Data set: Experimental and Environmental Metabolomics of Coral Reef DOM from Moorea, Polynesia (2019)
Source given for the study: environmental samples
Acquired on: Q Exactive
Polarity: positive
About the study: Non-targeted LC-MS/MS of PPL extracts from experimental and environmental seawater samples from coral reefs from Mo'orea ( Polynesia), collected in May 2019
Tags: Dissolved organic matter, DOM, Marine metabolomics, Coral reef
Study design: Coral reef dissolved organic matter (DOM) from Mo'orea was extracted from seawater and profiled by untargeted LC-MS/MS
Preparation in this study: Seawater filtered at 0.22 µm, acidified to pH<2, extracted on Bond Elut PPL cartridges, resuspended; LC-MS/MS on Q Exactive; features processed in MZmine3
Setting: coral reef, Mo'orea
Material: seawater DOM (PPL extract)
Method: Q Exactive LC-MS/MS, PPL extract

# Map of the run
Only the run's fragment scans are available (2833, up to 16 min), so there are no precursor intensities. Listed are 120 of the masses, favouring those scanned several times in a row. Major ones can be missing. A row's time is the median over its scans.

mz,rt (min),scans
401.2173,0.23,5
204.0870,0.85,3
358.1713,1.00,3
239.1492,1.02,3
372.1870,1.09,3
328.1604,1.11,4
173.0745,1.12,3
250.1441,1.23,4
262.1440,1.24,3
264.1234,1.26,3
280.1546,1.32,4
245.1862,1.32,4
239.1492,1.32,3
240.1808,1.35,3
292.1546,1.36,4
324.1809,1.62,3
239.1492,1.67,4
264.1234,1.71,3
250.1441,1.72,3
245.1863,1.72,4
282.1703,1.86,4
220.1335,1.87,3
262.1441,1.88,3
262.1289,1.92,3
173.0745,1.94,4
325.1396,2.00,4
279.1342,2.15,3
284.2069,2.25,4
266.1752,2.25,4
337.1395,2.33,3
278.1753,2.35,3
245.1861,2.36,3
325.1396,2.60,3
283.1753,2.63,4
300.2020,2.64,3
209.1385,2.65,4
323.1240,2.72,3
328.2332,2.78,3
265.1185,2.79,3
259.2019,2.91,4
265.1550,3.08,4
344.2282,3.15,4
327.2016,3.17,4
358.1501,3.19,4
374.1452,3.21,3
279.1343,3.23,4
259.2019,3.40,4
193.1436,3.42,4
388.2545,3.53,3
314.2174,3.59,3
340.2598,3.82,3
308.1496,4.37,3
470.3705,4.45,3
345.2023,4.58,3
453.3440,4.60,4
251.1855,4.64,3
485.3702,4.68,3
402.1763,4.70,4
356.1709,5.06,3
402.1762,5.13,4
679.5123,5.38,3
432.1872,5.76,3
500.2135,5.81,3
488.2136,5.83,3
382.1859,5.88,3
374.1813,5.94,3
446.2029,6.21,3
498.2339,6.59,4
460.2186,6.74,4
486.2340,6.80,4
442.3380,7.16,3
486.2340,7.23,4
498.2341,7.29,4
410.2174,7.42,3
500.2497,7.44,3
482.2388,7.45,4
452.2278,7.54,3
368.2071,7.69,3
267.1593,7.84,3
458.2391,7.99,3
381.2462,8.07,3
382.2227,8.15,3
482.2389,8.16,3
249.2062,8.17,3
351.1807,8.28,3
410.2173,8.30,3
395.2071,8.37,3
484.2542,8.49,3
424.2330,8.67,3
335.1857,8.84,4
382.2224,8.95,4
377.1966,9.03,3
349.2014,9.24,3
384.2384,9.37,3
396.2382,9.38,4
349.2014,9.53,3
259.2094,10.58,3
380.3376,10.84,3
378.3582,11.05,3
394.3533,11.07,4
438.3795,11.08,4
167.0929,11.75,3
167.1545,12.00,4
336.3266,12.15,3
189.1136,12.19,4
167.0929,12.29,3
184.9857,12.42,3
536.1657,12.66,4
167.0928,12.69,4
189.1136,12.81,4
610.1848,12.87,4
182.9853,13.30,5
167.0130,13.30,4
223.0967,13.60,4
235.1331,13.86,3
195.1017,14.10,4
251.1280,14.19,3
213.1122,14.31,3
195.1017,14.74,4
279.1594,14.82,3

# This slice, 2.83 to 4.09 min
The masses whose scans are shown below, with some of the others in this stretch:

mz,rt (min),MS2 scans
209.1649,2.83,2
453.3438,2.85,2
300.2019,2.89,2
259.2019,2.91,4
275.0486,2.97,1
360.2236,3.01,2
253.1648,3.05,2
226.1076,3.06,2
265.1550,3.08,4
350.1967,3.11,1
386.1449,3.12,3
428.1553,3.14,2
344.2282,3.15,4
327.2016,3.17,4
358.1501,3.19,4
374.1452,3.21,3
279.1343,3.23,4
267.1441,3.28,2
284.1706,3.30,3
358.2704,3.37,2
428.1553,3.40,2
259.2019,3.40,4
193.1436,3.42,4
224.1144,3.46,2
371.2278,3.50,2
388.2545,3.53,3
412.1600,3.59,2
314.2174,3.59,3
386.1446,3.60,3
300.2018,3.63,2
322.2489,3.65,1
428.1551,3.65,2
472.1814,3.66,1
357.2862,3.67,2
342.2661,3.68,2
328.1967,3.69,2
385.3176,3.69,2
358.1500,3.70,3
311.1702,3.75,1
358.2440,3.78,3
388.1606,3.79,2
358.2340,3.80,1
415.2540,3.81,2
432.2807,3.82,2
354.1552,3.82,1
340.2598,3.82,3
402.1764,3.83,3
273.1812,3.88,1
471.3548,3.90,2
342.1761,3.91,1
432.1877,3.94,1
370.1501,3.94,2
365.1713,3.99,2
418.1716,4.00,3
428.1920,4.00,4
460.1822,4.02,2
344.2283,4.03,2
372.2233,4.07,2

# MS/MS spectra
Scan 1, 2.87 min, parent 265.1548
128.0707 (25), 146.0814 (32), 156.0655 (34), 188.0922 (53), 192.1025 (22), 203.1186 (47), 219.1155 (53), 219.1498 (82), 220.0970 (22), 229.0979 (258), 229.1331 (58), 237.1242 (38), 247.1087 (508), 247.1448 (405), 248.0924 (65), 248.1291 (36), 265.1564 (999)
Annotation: Composition C14H21N2O3+; not identified further. This scan alone may not settle the call.

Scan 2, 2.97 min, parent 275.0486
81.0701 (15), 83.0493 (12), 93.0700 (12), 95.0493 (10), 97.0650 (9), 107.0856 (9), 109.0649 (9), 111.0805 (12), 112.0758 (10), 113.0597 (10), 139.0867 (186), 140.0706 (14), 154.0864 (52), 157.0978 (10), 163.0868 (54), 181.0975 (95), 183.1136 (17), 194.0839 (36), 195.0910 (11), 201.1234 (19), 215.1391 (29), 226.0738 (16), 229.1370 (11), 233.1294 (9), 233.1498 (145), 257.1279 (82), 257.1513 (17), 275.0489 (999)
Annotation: Fragments with one fitting formula: 95.0493 C6H7O+, 93.0700 C7H9+, 83.0493 C5H7O+.

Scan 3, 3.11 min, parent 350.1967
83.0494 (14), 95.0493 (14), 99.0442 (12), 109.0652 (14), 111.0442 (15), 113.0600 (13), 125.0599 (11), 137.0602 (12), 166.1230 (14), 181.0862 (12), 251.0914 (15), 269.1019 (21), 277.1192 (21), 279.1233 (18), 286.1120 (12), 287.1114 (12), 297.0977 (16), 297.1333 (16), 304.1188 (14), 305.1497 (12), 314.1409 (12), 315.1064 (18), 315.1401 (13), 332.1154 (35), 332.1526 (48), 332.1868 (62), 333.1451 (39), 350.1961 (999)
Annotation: Tentative composition C19H28NO5+.
Assigned peaks: 83.0494 = C5H7O+; 95.0493 = C6H7O+; 99.0442 = C5H7O2+; 109.0652 = C7H9O+; 111.0442 = C6H7O2+; 113.0600 = C6H9O2+; 125.0599 = C7H9O2+; 137.0602 = C8H9O2+; 166.1230 = C10H16NO+; 181.0862 = C10H13O3+; 251.0914 = C13H15O5+ (loss of C6H13N); 279.1233 = C15H19O5+ (loss of C4H9N); 332.1868 = C19H26NO4+ (loss of H2O); 350.1961 = C19H28NO5+ precursor

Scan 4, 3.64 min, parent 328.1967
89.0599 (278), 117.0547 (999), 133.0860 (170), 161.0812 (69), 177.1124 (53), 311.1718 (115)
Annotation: [M+NH4]+ of C13H26O8; a weak lead is COC(=O)COCCOCCOCCOCCOCCO or something close to it.
Assigned peaks: 89.0599 = C4H9O2+; 117.0547 = C5H9O3+; 133.0860 = C6H13O3+; 161.0812 = C7H13O4+; 177.1124 = C8H17O4+
Candidates for C13H26O8 [M+NH4]+, with the chance of each: COC(=O)COCCOCCOCCOCCOCCO 0.24; other 0.76

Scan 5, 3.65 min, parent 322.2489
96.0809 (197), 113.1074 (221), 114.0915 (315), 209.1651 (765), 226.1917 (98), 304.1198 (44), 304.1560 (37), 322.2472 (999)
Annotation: Ranked ion formulas (unconfirmed): C18H32N3O2+, score 0.48. Fragments with one fitting formula: 114.0915 C6H12NO+, 113.1074 C6H13N2+, 96.0809 C6H10N+.

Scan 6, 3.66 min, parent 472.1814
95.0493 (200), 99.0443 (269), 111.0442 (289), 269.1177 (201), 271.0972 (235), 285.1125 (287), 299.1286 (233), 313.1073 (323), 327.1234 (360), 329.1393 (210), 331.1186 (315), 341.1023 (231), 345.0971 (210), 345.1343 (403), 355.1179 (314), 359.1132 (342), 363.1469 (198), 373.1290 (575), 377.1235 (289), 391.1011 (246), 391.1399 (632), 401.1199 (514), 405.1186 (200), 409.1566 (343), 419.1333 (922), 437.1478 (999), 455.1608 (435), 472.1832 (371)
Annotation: Ion C21H30NO11+, likely [M+NH4]+ of C21H26O11; structure open.
Assigned peaks: 95.0493 = C6H7O+; 99.0443 = C5H7O2+; 111.0442 = C6H7O2+; 299.1286 = C18H19O4+; 313.1073 = C18H17O5+; 327.1234 = C19H19O5+; 329.1393 = C19H21O5+; 331.1186 = C18H19O6+; 341.1023 = C19H17O6+; 345.0971 = C18H17O7+; 345.1343 = C19H21O6+; 355.1179 = C20H19O6+; 359.1132 = C19H19O7+; 373.1290 = C20H21O7+; 377.1235 = C19H21O8+; 391.1399 = C20H23O8+; 405.1186 = C20H21O9+; 419.1333 = C21H23O9+ (loss of 2 H2O + NH3); 472.1832 = C21H30NO11+ precursor

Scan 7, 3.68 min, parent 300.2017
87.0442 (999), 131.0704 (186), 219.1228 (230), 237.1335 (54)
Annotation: [M+NH4]+ of C12H26O7; best candidate, uncertain: Hexaethylene glycol, OCCOCCOCCOCCOCCOCCO.
Assigned peaks: 87.0442 = C4H7O2+; 131.0704 = C6H11O3+; 219.1228 = C10H19O5+; 237.1335 = C10H21O6+
Candidates for C12H26O7 [M+NH4]+, with the chance of each: Hexaethylene glycol, OCCOCCOCCOCCOCCOCCO 0.61; other 0.39

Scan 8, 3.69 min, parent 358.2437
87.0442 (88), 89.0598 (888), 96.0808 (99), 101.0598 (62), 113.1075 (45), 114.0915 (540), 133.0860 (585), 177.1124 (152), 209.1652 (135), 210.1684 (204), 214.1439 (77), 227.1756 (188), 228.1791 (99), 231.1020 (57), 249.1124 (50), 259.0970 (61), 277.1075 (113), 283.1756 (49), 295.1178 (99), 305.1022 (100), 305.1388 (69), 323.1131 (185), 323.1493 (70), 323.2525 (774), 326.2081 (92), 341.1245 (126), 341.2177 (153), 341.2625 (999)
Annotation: Composition C15H36NO8+; not identified further.

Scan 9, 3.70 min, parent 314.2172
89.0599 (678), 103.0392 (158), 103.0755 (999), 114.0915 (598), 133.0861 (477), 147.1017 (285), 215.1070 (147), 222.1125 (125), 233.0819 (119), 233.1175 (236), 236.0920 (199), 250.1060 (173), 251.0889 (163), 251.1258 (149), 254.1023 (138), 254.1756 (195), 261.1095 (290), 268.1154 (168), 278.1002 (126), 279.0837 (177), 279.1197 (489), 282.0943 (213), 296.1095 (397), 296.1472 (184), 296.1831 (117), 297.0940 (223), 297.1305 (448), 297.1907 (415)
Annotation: Composition C13H32NO7+; not identified further. Some main peaks are unassigned, so the spectrum may be mixed.

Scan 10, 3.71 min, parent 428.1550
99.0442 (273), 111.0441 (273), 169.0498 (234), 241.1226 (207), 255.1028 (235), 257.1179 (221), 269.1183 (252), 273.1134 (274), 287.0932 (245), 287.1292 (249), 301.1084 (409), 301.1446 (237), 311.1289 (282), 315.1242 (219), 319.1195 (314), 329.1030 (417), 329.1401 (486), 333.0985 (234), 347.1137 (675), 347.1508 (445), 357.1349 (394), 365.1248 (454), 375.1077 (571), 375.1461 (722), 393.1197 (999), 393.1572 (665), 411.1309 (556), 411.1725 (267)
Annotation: Ion C19H26NO10+, likely [M+NH4]+ of C19H22O10; structure open.
Assigned peaks: 99.0442 = C5H7O2+; 111.0441 = C6H7O2+; 169.0498 = C8H9O4+; 241.1226 = C16H17O2+; 255.1028 = C16H15O3+; 257.1179 = C16H17O3+; 269.1183 = C17H17O3+; 273.1134 = C16H17O4+; 287.1292 = C17H19O4+; 301.1084 = C17H17O5+; 301.1446 = C18H21O4+; 329.1030 = C18H17O6+; 347.1137 = C18H19O7+; 375.1077 = C19H19O8+ (loss of 2 H2O + NH3); 393.1197 = C19H21O9+ (loss of H2O + NH3)

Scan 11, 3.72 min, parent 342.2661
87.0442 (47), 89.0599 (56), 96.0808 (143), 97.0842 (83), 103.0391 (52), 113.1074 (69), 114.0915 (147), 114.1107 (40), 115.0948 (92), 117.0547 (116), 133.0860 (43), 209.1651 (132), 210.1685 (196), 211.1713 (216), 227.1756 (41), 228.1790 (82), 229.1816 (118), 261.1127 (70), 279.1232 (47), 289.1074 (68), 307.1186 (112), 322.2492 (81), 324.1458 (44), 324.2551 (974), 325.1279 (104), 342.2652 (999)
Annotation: Precursor loses H2O to 324.2551. Fragments with one fitting formula: 117.0547 C5H9O3+, 114.0915 C6H12NO+, 113.1074 C6H13N2+, 103.0391 C4H7O3+, 96.0808 C6H10N+, 89.0599 C4H9O2+.

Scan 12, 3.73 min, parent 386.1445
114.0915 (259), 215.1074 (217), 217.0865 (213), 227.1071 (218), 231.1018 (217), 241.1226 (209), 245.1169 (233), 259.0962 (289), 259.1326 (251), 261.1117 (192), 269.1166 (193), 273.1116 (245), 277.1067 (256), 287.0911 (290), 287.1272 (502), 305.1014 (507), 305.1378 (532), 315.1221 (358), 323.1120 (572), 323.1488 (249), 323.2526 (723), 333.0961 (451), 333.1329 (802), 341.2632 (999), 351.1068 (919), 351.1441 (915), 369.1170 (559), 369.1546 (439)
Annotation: Composition C17H24NO9+; not identified further.

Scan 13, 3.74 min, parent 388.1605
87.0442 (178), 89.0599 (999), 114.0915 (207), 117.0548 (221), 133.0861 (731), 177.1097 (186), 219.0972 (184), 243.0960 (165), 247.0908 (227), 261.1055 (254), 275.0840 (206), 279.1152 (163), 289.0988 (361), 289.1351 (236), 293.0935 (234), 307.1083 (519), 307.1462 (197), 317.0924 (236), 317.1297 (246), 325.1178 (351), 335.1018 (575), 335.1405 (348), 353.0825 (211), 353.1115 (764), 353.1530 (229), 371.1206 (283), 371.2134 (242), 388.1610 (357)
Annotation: Tentative composition C17H26NO9+.

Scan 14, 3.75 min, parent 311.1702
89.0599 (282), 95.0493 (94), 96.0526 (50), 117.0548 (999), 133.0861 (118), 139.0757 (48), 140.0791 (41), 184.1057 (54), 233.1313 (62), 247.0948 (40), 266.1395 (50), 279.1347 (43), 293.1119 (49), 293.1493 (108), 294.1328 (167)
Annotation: Elutes with scan 4, and the two masses fit one molecule, C13H26O8, as [M+NH4]+ there and [M+H]+ here. [M+H]+ of C13H26O8; a weak lead is COC(=O)COCCOCCOCCOCCOCCO or something close to it.
Assigned peaks: 89.0599 = C4H9O2+; 95.0493 = C6H7O+; 117.0548 = C5H9O3+; 133.0861 = C6H13O3+; 139.0757 = C8H11O2+
Candidates for C13H26O8 [M+H]+, with the chance of each: COC(=O)COCCOCCOCCOCCOCCO 0.21; other 0.79

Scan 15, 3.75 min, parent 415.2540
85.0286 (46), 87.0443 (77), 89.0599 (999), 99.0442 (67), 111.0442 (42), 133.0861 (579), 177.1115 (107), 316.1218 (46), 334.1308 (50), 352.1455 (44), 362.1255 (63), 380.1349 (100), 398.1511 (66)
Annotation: Likely Nonaethylene glycol, OCCOCCOCCOCCOCCOCCOCCOCCOCCO (C18H38O10, [M+H]+). Class: Organooxygen compounds.
Assigned peaks: 85.0286 = C4H5O2+; 87.0443 = C4H7O2+; 89.0599 = C4H9O2+ from *CCOCCO; 99.0442 = C5H7O2+; 111.0442 = C6H7O2+; 133.0861 = C6H13O3+ from *CCOCCOCCO; 177.1115 = C8H17O4+ from *CCOCCOCCOCCO
Candidates for C18H38O10 [M+H]+, with the chance of each: Nonaethylene glycol, OCCOCCOCCOCCOCCOCCOCCOCCOCCO 0.85; other 0.15

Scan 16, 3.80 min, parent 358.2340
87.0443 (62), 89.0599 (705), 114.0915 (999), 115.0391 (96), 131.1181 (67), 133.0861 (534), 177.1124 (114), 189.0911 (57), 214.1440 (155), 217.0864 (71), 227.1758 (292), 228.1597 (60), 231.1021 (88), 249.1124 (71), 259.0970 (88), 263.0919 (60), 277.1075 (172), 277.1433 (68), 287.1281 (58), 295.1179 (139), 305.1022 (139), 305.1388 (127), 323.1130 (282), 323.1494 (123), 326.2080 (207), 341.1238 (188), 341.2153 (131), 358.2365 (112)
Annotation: Ion C17H32N3O5+, likely [M+H]+ of C17H31N3O5; structure open.
Assigned peaks: 87.0443 = C4H7O2+; 114.0915 = C6H12NO+; 115.0391 = C5H7O3+; 131.1181 = C6H15N2O+; 189.0911 = C12H13O2+; 214.1440 = C11H20NO3+; 227.1758 = C12H23N2O2+; 228.1597 = C12H22NO3+; 326.2080 = C16H28N3O4+ (loss of CH4O); 358.2365 = C17H32N3O5+ precursor

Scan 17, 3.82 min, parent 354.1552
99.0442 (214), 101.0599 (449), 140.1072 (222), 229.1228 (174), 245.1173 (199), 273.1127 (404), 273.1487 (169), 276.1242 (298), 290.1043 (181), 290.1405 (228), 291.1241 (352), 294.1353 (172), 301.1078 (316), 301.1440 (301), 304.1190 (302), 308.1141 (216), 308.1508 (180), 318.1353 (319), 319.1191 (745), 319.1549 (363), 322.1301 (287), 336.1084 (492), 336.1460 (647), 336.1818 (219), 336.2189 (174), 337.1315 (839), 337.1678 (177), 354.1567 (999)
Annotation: Composition C17H24NO7+; not identified further.

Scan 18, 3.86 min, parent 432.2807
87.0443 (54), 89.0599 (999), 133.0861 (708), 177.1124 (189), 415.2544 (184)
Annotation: Appears at about the same time as scan 15, and the two masses fit one molecule, C18H38O10, as [M+H]+ there and [M+NH4]+ here. Likely Nonaethylene glycol, OCCOCCOCCOCCOCCOCCOCCOCCOCCO (C18H38O10, [M+NH4]+). Class: Organooxygen compounds.
Assigned peaks: 87.0443 = C4H7O2+; 89.0599 = C4H9O2+ from *CCOCCO; 133.0861 = C6H13O3+ from *CCOCCOCCO; 177.1124 = C8H17O4+ from *CCOCCOCCOCCO; 415.2544 = C18H39O10+ (loss of NH3)
Candidates for C18H38O10 [M+NH4]+, with the chance of each: Nonaethylene glycol, OCCOCCOCCOCCOCCOCCOCCOCCOCCO 0.88; other 0.12

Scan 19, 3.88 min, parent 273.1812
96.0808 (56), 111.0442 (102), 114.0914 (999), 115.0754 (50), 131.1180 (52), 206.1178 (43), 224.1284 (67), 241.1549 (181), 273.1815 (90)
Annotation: Ion C13H25N2O4+, likely [M+H]+ of C13H24N2O4; structure open. Class: Fatty Acyls.
Assigned peaks: 96.0808 = C6H10N+; 111.0442 = C6H7O2+; 114.0914 = C6H12NO+; 115.0754 = C6H11O2+; 131.1180 = C6H15N2O+; 206.1178 = C12H16NO2+; 224.1284 = C12H18NO3+; 241.1549 = C12H21N2O3+ (loss of CH4O); 273.1815 = C13H25N2O4+ precursor
Candidates for C13H24N2O4 [M+H]+, with the chance of each: NC(=O)CCCCCNC(=O)CCCCCC(=O)O (in silico) 0.07; COC(=O)CCCCC(=O)NCCCCCC(N)=O (in silico) 0.05; other 0.88

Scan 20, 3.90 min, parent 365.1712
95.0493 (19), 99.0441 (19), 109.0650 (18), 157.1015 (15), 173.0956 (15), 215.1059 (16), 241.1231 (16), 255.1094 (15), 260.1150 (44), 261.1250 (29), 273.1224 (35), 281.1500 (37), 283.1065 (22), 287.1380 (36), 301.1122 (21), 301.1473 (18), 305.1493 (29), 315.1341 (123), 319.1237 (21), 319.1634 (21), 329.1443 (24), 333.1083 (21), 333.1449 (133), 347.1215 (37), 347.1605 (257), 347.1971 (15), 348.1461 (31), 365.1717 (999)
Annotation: Ion C18H25N2O6+, likely [M+H]+ of C18H24N2O6; structure open.
Assigned peaks: 95.0493 = C6H7O+; 99.0441 = C5H7O2+; 109.0650 = C7H9O+; 157.1015 = C12H13+; 173.0956 = C12H13O+; 241.1231 = C16H17O2+; 260.1150 = C14H16N2O3+•; 281.1500 = C14H21N2O4+ (loss of C4H4O2); 305.1493 = C16H21N2O4+ (loss of C2H4O2); 315.1341 = C17H19N2O4+; 333.1449 = C17H21N2O5+ (loss of CH4O); 347.1605 = C18H23N2O5+ (loss of H2O); 365.1717 = C18H25N2O6+ precursor

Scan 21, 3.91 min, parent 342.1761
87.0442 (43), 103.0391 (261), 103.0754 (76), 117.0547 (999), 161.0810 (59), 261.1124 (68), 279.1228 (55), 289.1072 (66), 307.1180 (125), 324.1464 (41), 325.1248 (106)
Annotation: [M+NH4]+ of C13H24O9; a weak lead is COC(=O)COCCOCCOCCOCCOCC(=O)O or something close to it. Class: Carboxylic acids and derivatives.
Assigned peaks: 87.0442 = C4H7O2+; 103.0391 = C4H7O3+; 103.0754 = C5H11O2+; 117.0547 = C5H9O3+; 161.0810 = C7H13O4+
Candidates for C13H24O9 [M+NH4]+, with the chance of each: COC(=O)COCCOCCOCCOCCOCC(=O)O 0.24; other 0.76

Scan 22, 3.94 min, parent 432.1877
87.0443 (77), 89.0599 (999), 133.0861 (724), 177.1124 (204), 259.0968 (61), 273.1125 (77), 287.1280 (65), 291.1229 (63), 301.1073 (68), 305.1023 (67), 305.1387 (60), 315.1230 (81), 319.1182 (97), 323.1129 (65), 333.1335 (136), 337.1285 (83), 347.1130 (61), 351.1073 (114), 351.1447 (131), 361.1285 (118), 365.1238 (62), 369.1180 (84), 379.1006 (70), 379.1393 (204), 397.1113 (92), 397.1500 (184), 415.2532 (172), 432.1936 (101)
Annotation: Tentative composition C19H30NO10+.
Assigned peaks: 87.0443 = C4H7O2+; 89.0599 = C4H9O2+; 133.0861 = C6H13O3+; 177.1124 = C8H17O4+; 273.1125 = C16H17O4+; 287.1280 = C17H19O4+; 291.1229 = C16H19O5+; 301.1073 = C17H17O5+; 305.1023 = C16H17O6+; 305.1387 = C17H21O5+; 315.1230 = C18H19O5+; 319.1182 = C17H19O6+; 323.1129 = C16H19O7+; 333.1335 = C18H21O6+; 337.1285 = C17H21O7+; 347.1130 = C18H19O7+; 351.1073 = C17H19O8+; 351.1447 = C18H23O7+; 361.1285 = C19H21O7+; 365.1238 = C18H21O8+; 369.1180 = C17H21O9+; 379.1393 = C19H23O8+ (loss of 2 H2O + NH3); 397.1500 = C19H25O9+ (loss of H2O + NH3)

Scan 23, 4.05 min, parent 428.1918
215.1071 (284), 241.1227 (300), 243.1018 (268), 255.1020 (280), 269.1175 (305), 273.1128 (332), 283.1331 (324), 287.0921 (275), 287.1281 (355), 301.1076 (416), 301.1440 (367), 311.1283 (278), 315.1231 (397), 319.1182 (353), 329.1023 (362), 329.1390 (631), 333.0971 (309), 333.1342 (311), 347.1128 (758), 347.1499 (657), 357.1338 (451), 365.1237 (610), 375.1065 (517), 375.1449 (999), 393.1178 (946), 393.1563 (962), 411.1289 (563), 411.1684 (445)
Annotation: No confident match or formula.

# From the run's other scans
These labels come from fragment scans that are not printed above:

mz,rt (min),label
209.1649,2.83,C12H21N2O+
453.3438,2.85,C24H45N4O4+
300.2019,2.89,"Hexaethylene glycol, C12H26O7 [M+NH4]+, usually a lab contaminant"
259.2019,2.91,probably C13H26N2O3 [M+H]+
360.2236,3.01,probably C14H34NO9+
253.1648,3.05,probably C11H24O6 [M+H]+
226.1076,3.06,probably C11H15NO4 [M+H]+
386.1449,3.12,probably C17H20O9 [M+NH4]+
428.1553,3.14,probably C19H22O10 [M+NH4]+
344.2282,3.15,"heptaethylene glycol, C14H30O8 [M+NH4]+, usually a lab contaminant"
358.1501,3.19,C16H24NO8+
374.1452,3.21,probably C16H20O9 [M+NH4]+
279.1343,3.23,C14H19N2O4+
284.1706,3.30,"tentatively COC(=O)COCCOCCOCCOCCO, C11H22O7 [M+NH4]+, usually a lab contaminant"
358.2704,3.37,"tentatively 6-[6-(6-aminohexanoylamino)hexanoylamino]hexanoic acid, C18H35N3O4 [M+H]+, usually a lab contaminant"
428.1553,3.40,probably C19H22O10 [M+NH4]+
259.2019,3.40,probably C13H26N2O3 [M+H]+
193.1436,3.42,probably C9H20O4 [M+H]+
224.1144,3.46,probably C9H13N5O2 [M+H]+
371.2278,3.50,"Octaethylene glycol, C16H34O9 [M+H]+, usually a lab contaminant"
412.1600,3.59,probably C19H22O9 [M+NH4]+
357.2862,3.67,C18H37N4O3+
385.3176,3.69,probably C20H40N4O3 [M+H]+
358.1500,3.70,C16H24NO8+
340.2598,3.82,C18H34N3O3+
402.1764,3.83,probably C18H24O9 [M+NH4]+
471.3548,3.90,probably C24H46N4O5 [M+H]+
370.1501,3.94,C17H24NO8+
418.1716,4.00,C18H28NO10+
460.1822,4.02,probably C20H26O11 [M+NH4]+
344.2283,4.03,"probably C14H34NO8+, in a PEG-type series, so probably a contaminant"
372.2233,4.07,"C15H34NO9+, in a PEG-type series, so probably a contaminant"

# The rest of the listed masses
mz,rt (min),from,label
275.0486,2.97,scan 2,unlabelled
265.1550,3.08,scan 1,probably C14H21N2O3+
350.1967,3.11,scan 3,tentatively C19H28NO5+
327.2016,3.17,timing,"probably [M+H]+ of the molecule that gives 344.2282 (heptaethylene glycol), usually a lab contaminant"
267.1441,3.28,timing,"probably [M+H]+ of the molecule that gives 284.1706 (tentatively COC(=O)COCCOCCOCCOCCO), usually a lab contaminant"
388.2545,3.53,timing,"probably [M+NH4]+ of the molecule that gives 371.2278 (Octaethylene glycol), usually a lab contaminant"
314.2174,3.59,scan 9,"probably C13H32NO7+ (the spectrum may be mixed), in a PEG-type series, so probably a contaminant"
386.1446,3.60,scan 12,probably C17H24NO9+
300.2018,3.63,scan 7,"tentatively Hexaethylene glycol, C12H26O7 [M+NH4]+, usually a lab contaminant"
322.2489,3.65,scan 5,unlabelled
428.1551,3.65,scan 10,probably C19H22O10 [M+NH4]+
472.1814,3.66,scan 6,probably C21H26O11 [M+NH4]+
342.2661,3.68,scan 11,unlabelled
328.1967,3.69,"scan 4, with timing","probably [M+NH4]+ of the molecule that gives 311.1702 (tentatively COC(=O)COCCOCCOCCOCCOCCO or an isomer), usually a lab contaminant"
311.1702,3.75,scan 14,"tentatively COC(=O)COCCOCCOCCOCCOCCO or an isomer, C13H26O8 [M+H]+, usually a lab contaminant"
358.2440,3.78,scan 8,"probably C15H36NO8+, in a PEG-type series, so probably a contaminant"
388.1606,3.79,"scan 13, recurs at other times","tentatively C17H26NO9+ (perhaps background, or a peak's tail)"
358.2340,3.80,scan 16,probably C17H31N3O5 [M+H]+
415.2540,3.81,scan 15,"likely Nonaethylene glycol, C18H38O10 [M+H]+, usually a lab contaminant"
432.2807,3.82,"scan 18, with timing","probably [M+NH4]+ of the molecule that gives 415.2540 (likely Nonaethylene glycol), usually a lab contaminant"
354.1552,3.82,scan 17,probably C17H24NO7+
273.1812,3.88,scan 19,probably C13H24N2O4 [M+H]+
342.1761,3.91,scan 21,"tentatively COC(=O)COCCOCCOCCOCCOCC(=O)O or an isomer, C13H24O9 [M+NH4]+, usually a lab contaminant"
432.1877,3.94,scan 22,tentatively C19H30NO10+
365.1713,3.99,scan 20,probably C18H24N2O6 [M+H]+
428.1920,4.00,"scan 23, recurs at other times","unlabelled (perhaps background, or a peak's tail)"

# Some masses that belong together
- At 3.15 min, 2 masses probably come from one molecule, heptaethylene glycol (C14H30O8), usually a lab contaminant: 344.2282 [M+NH4]+ and 327.2016 [M+H]+.
- At 3.30 min, 2 masses probably come from one molecule, tentatively COC(=O)COCCOCCOCCOCCO (C11H22O7), usually a lab contaminant: 284.1706 [M+NH4]+ and 267.1441 [M+H]+.
- At 3.50 min, 2 masses probably come from one molecule, Octaethylene glycol (C16H34O9), usually a lab contaminant: 371.2278 [M+H]+ and 388.2545 [M+NH4]+.
- At 3.75 min, 2 masses probably come from one molecule, tentatively COC(=O)COCCOCCOCCOCCOCCO or an isomer (C13H26O8), usually a lab contaminant: 311.1702 [M+H]+ and 328.1967 [M+NH4]+.
- At 3.81 min, 2 masses probably come from one molecule, likely Nonaethylene glycol (C18H38O10), usually a lab contaminant: 415.2540 [M+H]+ and 432.2807 [M+NH4]+.